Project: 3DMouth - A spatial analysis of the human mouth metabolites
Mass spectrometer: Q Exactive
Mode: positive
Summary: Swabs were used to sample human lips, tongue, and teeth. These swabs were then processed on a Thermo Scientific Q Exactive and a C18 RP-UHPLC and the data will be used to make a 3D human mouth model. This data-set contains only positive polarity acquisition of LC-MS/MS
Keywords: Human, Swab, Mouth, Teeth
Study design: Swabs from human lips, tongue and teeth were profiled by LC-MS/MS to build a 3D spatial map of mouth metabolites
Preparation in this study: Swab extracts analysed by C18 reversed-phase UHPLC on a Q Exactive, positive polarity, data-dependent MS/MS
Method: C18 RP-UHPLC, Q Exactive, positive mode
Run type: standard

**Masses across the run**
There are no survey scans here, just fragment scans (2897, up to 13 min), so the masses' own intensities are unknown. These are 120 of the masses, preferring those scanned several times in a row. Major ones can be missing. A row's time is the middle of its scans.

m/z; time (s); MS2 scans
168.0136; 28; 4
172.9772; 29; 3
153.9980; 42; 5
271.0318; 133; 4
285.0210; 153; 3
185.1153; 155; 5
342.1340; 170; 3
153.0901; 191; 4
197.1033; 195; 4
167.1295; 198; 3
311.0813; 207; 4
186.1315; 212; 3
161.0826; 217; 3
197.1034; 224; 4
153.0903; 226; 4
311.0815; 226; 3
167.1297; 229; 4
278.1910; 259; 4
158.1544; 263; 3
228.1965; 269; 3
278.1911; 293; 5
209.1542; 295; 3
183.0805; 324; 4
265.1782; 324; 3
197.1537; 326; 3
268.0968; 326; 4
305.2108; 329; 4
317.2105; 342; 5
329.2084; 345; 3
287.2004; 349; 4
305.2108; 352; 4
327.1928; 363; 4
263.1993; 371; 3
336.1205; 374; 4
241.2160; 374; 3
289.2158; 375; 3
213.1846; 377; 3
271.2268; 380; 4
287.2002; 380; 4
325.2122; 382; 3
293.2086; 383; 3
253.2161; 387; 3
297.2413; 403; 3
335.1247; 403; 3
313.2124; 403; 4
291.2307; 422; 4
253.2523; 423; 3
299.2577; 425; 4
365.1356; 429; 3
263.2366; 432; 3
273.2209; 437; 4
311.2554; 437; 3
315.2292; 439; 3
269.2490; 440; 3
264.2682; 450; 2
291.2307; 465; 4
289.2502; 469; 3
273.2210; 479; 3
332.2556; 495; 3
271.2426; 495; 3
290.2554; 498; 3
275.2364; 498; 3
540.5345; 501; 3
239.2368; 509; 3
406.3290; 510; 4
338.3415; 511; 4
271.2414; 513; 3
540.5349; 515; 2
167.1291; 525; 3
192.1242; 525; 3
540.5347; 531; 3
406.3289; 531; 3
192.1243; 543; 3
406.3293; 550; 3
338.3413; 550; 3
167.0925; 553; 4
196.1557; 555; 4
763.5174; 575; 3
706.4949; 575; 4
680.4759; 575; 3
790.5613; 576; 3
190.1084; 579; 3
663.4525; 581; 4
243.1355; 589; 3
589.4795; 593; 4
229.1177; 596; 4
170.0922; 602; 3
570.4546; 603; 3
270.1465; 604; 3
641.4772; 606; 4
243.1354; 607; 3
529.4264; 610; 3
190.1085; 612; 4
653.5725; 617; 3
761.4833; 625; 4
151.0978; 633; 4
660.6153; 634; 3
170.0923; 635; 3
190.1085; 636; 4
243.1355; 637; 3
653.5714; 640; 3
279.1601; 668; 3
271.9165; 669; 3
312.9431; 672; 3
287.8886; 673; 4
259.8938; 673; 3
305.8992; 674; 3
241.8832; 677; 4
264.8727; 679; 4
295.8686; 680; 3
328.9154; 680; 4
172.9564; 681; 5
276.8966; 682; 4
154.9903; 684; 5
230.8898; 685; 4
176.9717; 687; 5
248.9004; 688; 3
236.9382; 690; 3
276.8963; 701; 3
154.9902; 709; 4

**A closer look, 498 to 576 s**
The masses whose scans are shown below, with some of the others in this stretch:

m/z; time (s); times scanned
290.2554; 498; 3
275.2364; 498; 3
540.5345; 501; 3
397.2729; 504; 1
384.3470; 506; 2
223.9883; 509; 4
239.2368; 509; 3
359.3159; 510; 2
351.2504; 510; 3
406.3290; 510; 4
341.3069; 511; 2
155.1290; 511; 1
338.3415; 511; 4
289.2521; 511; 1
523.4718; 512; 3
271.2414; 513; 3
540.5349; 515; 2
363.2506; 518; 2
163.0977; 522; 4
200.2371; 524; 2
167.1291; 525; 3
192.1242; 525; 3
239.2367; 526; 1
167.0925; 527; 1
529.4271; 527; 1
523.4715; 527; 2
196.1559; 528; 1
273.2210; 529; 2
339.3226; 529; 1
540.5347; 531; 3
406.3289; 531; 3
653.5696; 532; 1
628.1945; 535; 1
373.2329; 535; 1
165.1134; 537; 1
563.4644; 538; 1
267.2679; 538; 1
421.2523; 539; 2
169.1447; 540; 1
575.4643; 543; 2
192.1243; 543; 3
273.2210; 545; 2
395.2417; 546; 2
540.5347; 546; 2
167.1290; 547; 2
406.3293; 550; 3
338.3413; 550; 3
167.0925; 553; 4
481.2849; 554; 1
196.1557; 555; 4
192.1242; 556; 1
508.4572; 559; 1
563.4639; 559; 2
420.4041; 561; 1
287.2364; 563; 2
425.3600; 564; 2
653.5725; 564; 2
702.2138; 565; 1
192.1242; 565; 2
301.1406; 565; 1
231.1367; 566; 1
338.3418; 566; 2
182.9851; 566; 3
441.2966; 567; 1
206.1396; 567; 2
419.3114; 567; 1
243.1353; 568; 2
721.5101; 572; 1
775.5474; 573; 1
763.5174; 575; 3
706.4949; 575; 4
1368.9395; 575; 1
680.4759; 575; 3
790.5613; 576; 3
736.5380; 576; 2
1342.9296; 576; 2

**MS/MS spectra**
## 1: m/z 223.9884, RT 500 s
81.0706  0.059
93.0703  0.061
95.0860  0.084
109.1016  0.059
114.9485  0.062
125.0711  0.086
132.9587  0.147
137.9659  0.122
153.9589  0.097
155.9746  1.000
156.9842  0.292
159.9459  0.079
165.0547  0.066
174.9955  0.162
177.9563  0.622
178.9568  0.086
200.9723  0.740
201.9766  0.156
Likely inorganic or metal-containing ion.

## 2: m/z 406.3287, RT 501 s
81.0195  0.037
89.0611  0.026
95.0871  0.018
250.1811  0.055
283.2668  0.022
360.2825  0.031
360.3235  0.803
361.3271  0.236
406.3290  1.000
Ion C23H45NNaO3+, likely [M+Na]+ of C23H45NO3; structure open. Another ion of the same compound would help confirm this.
Peak assignments: 406.3290 C23H45NNaO3+ precursor; 360.3235 C22H43NNaO+

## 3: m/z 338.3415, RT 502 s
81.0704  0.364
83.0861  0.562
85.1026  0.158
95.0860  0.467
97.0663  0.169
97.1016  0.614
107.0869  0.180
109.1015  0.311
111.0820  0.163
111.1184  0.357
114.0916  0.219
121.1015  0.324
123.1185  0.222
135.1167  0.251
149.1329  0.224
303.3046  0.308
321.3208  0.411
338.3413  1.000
Ion C22H44NO+, likely [M+H]+ of C22H43NO; structure open. Class: Fatty Acyls.
Peak assignments: 338.3413 C22H44NO+ precursor; 303.3046 C22H39+; 149.1329 C11H17+; 135.1167 C10H15+; 121.1015 C9H13+; 114.0916 C6H12NO+; 109.1015 C8H13+; 97.1016 C7H13+; 95.0860 C7H11+; 83.0861 C6H11+; 81.0704 C6H9+

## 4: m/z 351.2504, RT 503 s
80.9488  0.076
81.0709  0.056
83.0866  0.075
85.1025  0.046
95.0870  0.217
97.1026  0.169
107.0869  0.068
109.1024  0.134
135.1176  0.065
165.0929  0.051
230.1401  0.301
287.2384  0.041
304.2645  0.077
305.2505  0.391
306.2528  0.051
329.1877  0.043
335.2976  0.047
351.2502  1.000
Ion formula C19H36NaO4+; adduct and structure open. Another ion of the same compound would help confirm this.

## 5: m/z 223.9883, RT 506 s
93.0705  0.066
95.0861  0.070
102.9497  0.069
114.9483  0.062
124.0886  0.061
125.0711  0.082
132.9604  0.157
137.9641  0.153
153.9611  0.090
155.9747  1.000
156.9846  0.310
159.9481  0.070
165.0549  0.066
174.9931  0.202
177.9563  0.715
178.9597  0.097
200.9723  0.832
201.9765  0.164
Likely inorganic or metal-containing ion.

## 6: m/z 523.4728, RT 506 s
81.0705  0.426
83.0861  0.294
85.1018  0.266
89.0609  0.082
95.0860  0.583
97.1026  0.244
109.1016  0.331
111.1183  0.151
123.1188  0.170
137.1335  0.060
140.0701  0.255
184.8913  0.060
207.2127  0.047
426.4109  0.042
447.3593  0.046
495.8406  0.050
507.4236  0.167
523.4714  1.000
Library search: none. Formula candidates: C33H63O4+, score 0.69. Top candidate: [M+H]+ of C33H62O4. Assuming C33H63O4+: assigned product ions: 137.1335 C10H17+, 109.1016 C8H13+, 95.0860 C7H11+, 85.1018 C6H13+, 83.0861 C6H11+, 81.0705 C6H9+.

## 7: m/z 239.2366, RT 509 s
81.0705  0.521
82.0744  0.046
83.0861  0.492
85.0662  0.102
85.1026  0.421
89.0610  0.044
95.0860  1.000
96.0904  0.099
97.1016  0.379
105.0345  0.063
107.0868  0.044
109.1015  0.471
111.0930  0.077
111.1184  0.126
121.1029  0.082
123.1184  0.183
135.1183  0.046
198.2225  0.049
Ion formula C16H31O+; adduct and structure open. Class: Fatty Acyls.
Peak assignments: 109.1015 C8H13+; 107.0868 C8H11+; 97.1016 C7H13+; 95.0860 C7H11+; 83.0861 C6H11+; 81.0705 C6H9+

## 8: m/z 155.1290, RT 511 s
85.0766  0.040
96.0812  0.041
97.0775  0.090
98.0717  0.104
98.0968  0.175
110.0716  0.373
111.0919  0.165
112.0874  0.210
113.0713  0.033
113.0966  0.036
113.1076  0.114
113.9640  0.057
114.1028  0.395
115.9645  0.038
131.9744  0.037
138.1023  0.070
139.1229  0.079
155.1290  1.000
Ion formula C7H15N4+; adduct and structure open.
Peak assignments: 155.1290 C7H15N4+ precursor; 138.1023 C7H12N3+; 114.1028 C5H12N3+; 113.1076 C6H13N2+; 112.0874 C5H10N3+; 111.0919 C6H11N2+; 110.0716 C5H8N3+; 98.0968 C6H12N+; 98.0717 C4H8N3+; 96.0812 C6H10N+; 85.0766 C4H9N2+

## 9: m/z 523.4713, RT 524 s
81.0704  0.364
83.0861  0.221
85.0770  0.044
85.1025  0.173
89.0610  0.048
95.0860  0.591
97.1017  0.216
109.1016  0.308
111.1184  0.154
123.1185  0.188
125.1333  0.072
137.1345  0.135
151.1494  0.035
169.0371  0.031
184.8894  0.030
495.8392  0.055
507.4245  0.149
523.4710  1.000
Ion formula probably C33H63O4+.
Peak assignments: 523.4710 C33H63O4+ precursor; 151.1494 C11H19+; 125.1333 C9H17+; 109.1016 C8H13+; 97.1017 C7H13+; 95.0860 C7H11+; 83.0861 C6H11+; 81.0704 C6H9+

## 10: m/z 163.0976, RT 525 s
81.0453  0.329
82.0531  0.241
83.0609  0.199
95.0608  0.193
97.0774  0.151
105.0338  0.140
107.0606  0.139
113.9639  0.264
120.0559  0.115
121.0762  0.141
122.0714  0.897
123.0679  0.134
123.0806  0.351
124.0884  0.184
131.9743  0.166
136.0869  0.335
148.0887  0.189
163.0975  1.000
Ion formula C8H11N4+; adduct and structure open.
Peak assignments: 163.0975 C8H11N4+ precursor; 136.0869 C7H10N3+; 123.0679 C5H7N4+; 122.0714 C6H8N3+; 121.0762 C7H9N2+; 120.0559 C6H6N3+; 107.0606 C6H7N2+; 95.0608 C5H7N2+; 83.0609 C4H7N2+; 81.0453 C4H5N2+

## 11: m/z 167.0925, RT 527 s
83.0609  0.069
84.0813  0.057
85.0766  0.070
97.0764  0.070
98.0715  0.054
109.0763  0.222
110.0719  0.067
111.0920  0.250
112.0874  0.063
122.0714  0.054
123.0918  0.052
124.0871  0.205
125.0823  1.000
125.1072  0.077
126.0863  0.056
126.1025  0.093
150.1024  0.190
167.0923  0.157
Ion formula C7H11N4O+; adduct and structure open. Class: Organonitrogen compounds.
Peak assignments: 167.0923 C7H11N4O+ precursor; 125.0823 C5H9N4+; 124.0871 C6H10N3+; 122.0714 C6H8N3+; 112.0874 C5H10N3+; 111.0920 C6H11N2+; 110.0719 C5H8N3+; 109.0763 C6H9N2+; 98.0715 C4H8N3+; 97.0764 C5H9N2+; 85.0766 C4H9N2+; 84.0813 C5H10N+; 83.0609 C4H7N2+

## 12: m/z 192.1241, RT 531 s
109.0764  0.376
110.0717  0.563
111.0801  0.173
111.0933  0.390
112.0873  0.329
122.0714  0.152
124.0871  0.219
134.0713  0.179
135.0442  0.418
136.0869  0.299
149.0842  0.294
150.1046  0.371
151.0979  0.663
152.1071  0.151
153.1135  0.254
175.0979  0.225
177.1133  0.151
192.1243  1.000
Ion formula C9H14N5+; adduct and structure open.
Peak assignments: 192.1243 C9H14N5+ precursor; 175.0979 C9H11N4+; 153.1135 C7H13N4+; 152.1071 C7H12N4+•; 151.0979 C7H11N4+; 136.0869 C7H10N3+; 134.0713 C7H8N3+; 124.0871 C6H10N3+; 122.0714 C6H8N3+; 112.0873 C5H10N3+; 110.0717 C5H8N3+; 109.0764 C6H9N2+

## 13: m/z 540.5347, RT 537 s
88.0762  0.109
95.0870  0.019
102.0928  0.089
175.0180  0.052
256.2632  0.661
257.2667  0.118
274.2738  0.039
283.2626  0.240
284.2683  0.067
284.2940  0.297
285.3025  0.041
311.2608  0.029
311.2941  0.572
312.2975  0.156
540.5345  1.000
Ion formula probably C34H70NO3+. This spectrum alone may not be enough to confirm it.

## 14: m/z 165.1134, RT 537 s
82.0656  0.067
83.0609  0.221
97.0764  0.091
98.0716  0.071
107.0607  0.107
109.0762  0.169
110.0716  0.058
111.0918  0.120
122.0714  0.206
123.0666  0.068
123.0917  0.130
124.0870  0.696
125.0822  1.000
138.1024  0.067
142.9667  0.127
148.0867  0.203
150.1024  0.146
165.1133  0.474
Ion formula C8H13N4+; adduct and structure open.
Peak assignments: 165.1133 C8H13N4+ precursor; 148.0867 C8H10N3+; 138.1024 C7H12N3+; 125.0822 C5H9N4+; 124.0870 C6H10N3+; 123.0917 C7H11N2+; 123.0666 C5H7N4+; 122.0714 C6H8N3+; 111.0918 C6H11N2+; 110.0716 C5H8N3+; 109.0762 C6H9N2+; 107.0607 C6H7N2+; 98.0716 C4H8N3+; 97.0764 C5H9N2+; 83.0609 C4H7N2+; 82.0656 C5H8N+

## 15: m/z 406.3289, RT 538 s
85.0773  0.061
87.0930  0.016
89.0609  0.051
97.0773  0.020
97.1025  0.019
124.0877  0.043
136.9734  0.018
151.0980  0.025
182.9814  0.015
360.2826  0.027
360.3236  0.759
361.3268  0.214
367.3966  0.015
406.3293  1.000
Ion formula C23H45NNaO3+; adduct and structure open. Another ion of the same compound would help confirm this.
Peak assignments: 406.3293 C23H45NNaO3+ precursor; 360.3236 C22H43NNaO+

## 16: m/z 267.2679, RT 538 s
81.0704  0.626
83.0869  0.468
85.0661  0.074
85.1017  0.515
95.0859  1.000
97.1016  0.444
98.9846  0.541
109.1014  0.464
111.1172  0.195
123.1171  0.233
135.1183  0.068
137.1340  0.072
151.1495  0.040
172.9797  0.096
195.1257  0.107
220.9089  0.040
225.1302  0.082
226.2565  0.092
Ion formula C18H35O+; adduct and structure open.
Peak assignments: 151.1495 C11H19+; 137.1340 C10H17+; 135.1183 C10H15+; 123.1171 C9H15+; 111.1172 C8H15+; 109.1014 C8H13+; 97.1016 C7H13+; 95.0859 C7H11+; 85.1017 C6H13+; 85.0661 C5H9O+; 81.0704 C6H9+

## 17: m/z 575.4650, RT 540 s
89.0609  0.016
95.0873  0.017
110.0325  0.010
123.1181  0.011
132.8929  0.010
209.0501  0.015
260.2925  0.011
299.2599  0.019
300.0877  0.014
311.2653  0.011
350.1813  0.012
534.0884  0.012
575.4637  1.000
Ion formula probably C34H64NaO5+.

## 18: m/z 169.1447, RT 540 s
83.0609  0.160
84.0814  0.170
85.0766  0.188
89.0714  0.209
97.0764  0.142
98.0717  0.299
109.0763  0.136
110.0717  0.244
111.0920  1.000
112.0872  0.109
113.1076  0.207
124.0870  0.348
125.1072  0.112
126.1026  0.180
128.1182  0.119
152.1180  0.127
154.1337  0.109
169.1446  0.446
Ion formula C8H17N4+; adduct and structure open.
Peak assignments: 169.1446 C8H17N4+ precursor; 152.1180 C8H14N3+; 128.1182 C6H14N3+; 126.1026 C6H12N3+; 125.1072 C7H13N2+; 124.0870 C6H10N3+; 113.1076 C6H13N2+; 112.0872 C5H10N3+; 111.0920 C6H11N2+; 110.0717 C5H8N3+; 109.0763 C6H9N2+; 98.0717 C4H8N3+; 97.0764 C5H9N2+; 85.0766 C4H9N2+; 84.0814 C5H10N+; 83.0609 C4H7N2+

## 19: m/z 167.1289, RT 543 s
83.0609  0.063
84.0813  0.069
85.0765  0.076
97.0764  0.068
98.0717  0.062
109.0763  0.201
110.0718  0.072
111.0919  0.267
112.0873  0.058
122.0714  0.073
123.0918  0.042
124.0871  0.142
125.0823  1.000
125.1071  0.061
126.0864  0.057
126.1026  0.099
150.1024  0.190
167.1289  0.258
Ion formula C8H15N4+; adduct and structure open.
Peak assignments: 167.1289 C8H15N4+ precursor; 150.1024 C8H12N3+; 126.1026 C6H12N3+; 125.1071 C7H13N2+; 125.0823 C5H9N4+; 124.0871 C6H10N3+; 123.0918 C7H11N2+; 122.0714 C6H8N3+; 112.0873 C5H10N3+; 111.0919 C6H11N2+; 110.0718 C5H8N3+; 109.0763 C6H9N2+; 98.0717 C4H8N3+; 97.0764 C5H9N2+; 85.0765 C4H9N2+; 84.0813 C5H10N+; 83.0609 C4H7N2+

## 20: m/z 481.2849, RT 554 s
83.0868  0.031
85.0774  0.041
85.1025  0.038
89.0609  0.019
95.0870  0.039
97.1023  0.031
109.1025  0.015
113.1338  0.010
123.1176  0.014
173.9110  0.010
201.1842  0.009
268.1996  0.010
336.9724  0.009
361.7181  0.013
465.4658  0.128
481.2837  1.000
Ion formula C28H43NaO3P+; adduct and structure open. Another ion of the same compound would help confirm this.

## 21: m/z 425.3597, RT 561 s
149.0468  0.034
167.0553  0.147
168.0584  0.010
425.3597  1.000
Likely siloxane background ion.

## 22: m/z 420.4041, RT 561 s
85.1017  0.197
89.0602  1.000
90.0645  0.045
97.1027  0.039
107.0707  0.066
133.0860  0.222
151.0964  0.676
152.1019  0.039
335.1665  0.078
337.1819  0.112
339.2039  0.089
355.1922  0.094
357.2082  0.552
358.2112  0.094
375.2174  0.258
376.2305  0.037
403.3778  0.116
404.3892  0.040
Ion formula probably C24H54NO4+. Another ion of the same compound would help confirm this.
Peak assignments: 151.0964 C6H15O4+; 107.0707 C4H11O3+; 85.1017 C6H13+

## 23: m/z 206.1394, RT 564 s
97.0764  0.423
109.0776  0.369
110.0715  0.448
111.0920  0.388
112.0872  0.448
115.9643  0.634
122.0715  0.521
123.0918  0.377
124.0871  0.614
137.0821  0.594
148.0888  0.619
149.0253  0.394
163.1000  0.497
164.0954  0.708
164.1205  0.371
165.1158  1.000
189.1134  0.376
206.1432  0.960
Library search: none. No confident formula. Precursor loses NH3 to 189.1134. Low-mass fragments fit 124.0871 C6H10N3+, 123.0918 C7H11N2+, 122.0715 C6H8N3+, 112.0872 C5H10N3+, 111.0920 C6H11N2+, 110.0715 C5H8N3+, 97.0764 C5H9N2+. Possible markers: 110.0715 (histidine immonium).

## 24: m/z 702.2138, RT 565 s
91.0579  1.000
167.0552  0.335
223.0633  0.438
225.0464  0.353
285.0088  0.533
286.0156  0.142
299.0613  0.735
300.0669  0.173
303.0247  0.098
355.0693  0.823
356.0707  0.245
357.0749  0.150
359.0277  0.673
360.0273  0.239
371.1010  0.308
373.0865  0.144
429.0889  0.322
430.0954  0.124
Likely siloxane background ion.

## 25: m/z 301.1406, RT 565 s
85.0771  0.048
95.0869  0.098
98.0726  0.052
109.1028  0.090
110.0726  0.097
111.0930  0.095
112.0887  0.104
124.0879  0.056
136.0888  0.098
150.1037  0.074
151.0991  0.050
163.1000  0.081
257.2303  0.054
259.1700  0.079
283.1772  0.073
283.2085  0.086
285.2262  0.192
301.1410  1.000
Ion formula probably C16H22NaO4+. A better scan would help confirm this.

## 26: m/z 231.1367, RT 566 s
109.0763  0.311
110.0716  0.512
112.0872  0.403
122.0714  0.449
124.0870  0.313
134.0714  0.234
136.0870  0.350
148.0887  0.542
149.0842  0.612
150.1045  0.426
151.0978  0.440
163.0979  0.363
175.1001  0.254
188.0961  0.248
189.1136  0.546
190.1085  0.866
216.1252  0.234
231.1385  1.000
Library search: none. No confident formula. Low-mass fragments fit 136.0870 C7H10N3+, 134.0714 C7H8N3+, 124.0870 C6H10N3+, 122.0714 C6H8N3+, 112.0872 C5H10N3+, 110.0716 C5H8N3+, 109.0763 C6H9N2+. Possible markers: 110.0716 (histidine immonium).

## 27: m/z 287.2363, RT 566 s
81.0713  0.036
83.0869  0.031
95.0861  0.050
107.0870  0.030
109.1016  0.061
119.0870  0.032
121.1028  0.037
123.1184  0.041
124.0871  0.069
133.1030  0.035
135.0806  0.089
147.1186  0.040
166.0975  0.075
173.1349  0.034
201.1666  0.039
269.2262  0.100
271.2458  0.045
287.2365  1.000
Ion formula C20H31O+; adduct and structure open. A better scan would help confirm this.

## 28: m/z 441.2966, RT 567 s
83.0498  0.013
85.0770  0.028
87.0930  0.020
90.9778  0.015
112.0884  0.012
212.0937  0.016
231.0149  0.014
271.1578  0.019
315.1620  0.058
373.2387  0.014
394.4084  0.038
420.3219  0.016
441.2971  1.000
Ion formula C26H42NaO4+; adduct and structure open. A better scan would help confirm this.

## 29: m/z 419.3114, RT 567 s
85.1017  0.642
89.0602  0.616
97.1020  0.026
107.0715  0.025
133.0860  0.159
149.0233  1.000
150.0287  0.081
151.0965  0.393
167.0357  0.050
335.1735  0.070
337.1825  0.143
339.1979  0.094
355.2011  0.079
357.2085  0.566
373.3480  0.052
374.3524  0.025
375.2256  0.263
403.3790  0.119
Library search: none. No confident formula. Low-mass fragments fit 89.0602 C4H9O2+, 85.1017 C6H13+. Possible markers: 89.0602 (polyethylene glycol unit).

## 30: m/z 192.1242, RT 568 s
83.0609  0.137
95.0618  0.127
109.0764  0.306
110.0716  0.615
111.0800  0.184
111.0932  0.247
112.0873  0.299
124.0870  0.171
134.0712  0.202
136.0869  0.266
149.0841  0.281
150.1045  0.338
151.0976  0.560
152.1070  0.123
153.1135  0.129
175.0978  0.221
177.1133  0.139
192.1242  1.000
Ion formula C9H14N5+; adduct and structure open.
Peak assignments: 192.1242 C9H14N5+ precursor; 175.0978 C9H11N4+; 153.1135 C7H13N4+; 152.1070 C7H12N4+•; 151.0976 C7H11N4+; 136.0869 C7H10N3+; 134.0712 C7H8N3+; 124.0870 C6H10N3+; 112.0873 C5H10N3+; 110.0716 C5H8N3+; 109.0764 C6H9N2+; 83.0609 C4H7N2+

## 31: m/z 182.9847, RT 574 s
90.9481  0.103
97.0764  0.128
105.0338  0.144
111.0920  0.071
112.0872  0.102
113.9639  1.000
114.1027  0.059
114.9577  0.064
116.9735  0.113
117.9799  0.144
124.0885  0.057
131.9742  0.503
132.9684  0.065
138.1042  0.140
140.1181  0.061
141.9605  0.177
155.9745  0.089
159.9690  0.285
Likely inorganic or metal-containing ion.

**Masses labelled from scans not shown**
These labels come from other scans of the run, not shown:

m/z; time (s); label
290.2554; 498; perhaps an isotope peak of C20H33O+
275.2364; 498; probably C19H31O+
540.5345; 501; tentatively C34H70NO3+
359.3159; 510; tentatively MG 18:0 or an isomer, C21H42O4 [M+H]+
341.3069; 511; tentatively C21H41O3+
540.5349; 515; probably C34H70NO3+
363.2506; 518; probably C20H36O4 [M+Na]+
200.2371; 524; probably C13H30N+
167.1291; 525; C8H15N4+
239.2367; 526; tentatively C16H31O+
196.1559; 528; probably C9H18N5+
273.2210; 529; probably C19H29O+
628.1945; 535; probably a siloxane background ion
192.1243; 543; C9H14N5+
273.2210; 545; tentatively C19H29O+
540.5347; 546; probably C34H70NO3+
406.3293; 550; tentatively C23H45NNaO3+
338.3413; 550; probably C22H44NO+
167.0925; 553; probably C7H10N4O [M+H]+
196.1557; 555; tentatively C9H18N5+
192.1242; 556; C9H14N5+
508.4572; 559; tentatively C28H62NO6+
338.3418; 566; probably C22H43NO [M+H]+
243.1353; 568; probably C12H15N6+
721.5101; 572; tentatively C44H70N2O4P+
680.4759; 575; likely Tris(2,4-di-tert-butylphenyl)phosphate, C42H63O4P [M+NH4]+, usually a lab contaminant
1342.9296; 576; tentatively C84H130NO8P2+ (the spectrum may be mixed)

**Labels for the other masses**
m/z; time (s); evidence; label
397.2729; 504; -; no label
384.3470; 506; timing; probably [M+H]+ of the molecule that gives 406.3290 (C23H45NO3)
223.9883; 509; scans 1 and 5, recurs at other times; probably an inorganic or metal-containing ion (perhaps background, or a peak's tail)
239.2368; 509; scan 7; C16H31O+
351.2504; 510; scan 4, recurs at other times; probably C19H36NaO4+ (perhaps background, or a peak's tail)
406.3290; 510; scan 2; probably C23H45NO3 [M+Na]+
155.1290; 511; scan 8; C7H15N4+
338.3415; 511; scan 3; probably C22H43NO [M+H]+
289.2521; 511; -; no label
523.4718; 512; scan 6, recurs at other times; no label (perhaps background, or a peak's tail)
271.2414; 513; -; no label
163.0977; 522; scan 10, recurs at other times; C8H11N4+ (perhaps background, or a peak's tail)
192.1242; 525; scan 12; C9H14N5+
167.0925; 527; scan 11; C7H11N4O+
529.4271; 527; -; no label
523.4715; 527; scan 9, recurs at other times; tentatively C33H63O4+ (perhaps background, or a peak's tail)
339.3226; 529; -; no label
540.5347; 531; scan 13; tentatively C34H70NO3+
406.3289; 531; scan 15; probably C23H45NNaO3+
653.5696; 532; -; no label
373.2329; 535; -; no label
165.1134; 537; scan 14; C8H13N4+
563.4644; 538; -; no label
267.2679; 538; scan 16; C18H35O+
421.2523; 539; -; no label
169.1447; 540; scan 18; C8H17N4+
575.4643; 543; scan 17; tentatively C34H64NaO5+
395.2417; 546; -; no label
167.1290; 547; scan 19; C8H15N4+
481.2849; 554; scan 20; probably C28H43NaO3P+
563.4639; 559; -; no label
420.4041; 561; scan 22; tentatively C24H54NO4+
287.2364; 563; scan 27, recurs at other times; probably C20H31O+ (perhaps background, or a peak's tail)
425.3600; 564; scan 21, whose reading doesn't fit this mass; no label
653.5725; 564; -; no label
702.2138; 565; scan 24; probably a siloxane background ion
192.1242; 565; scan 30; C9H14N5+
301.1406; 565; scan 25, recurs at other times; tentatively C16H22NaO4+ (perhaps background, or a peak's tail)
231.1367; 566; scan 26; no label
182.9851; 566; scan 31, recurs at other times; probably an inorganic or metal-containing ion (perhaps background, or a peak's tail)
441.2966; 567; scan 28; probably C26H42NaO4+
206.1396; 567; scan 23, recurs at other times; no label (perhaps background, or a peak's tail)
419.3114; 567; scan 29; no label
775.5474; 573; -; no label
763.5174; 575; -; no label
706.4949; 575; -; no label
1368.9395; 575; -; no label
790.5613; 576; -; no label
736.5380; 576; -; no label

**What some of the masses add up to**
- At 510 s, 2 masses probably come from one molecule, C23H45NO3: 406.3290 [M+Na]+ and 384.3470 [M+H]+.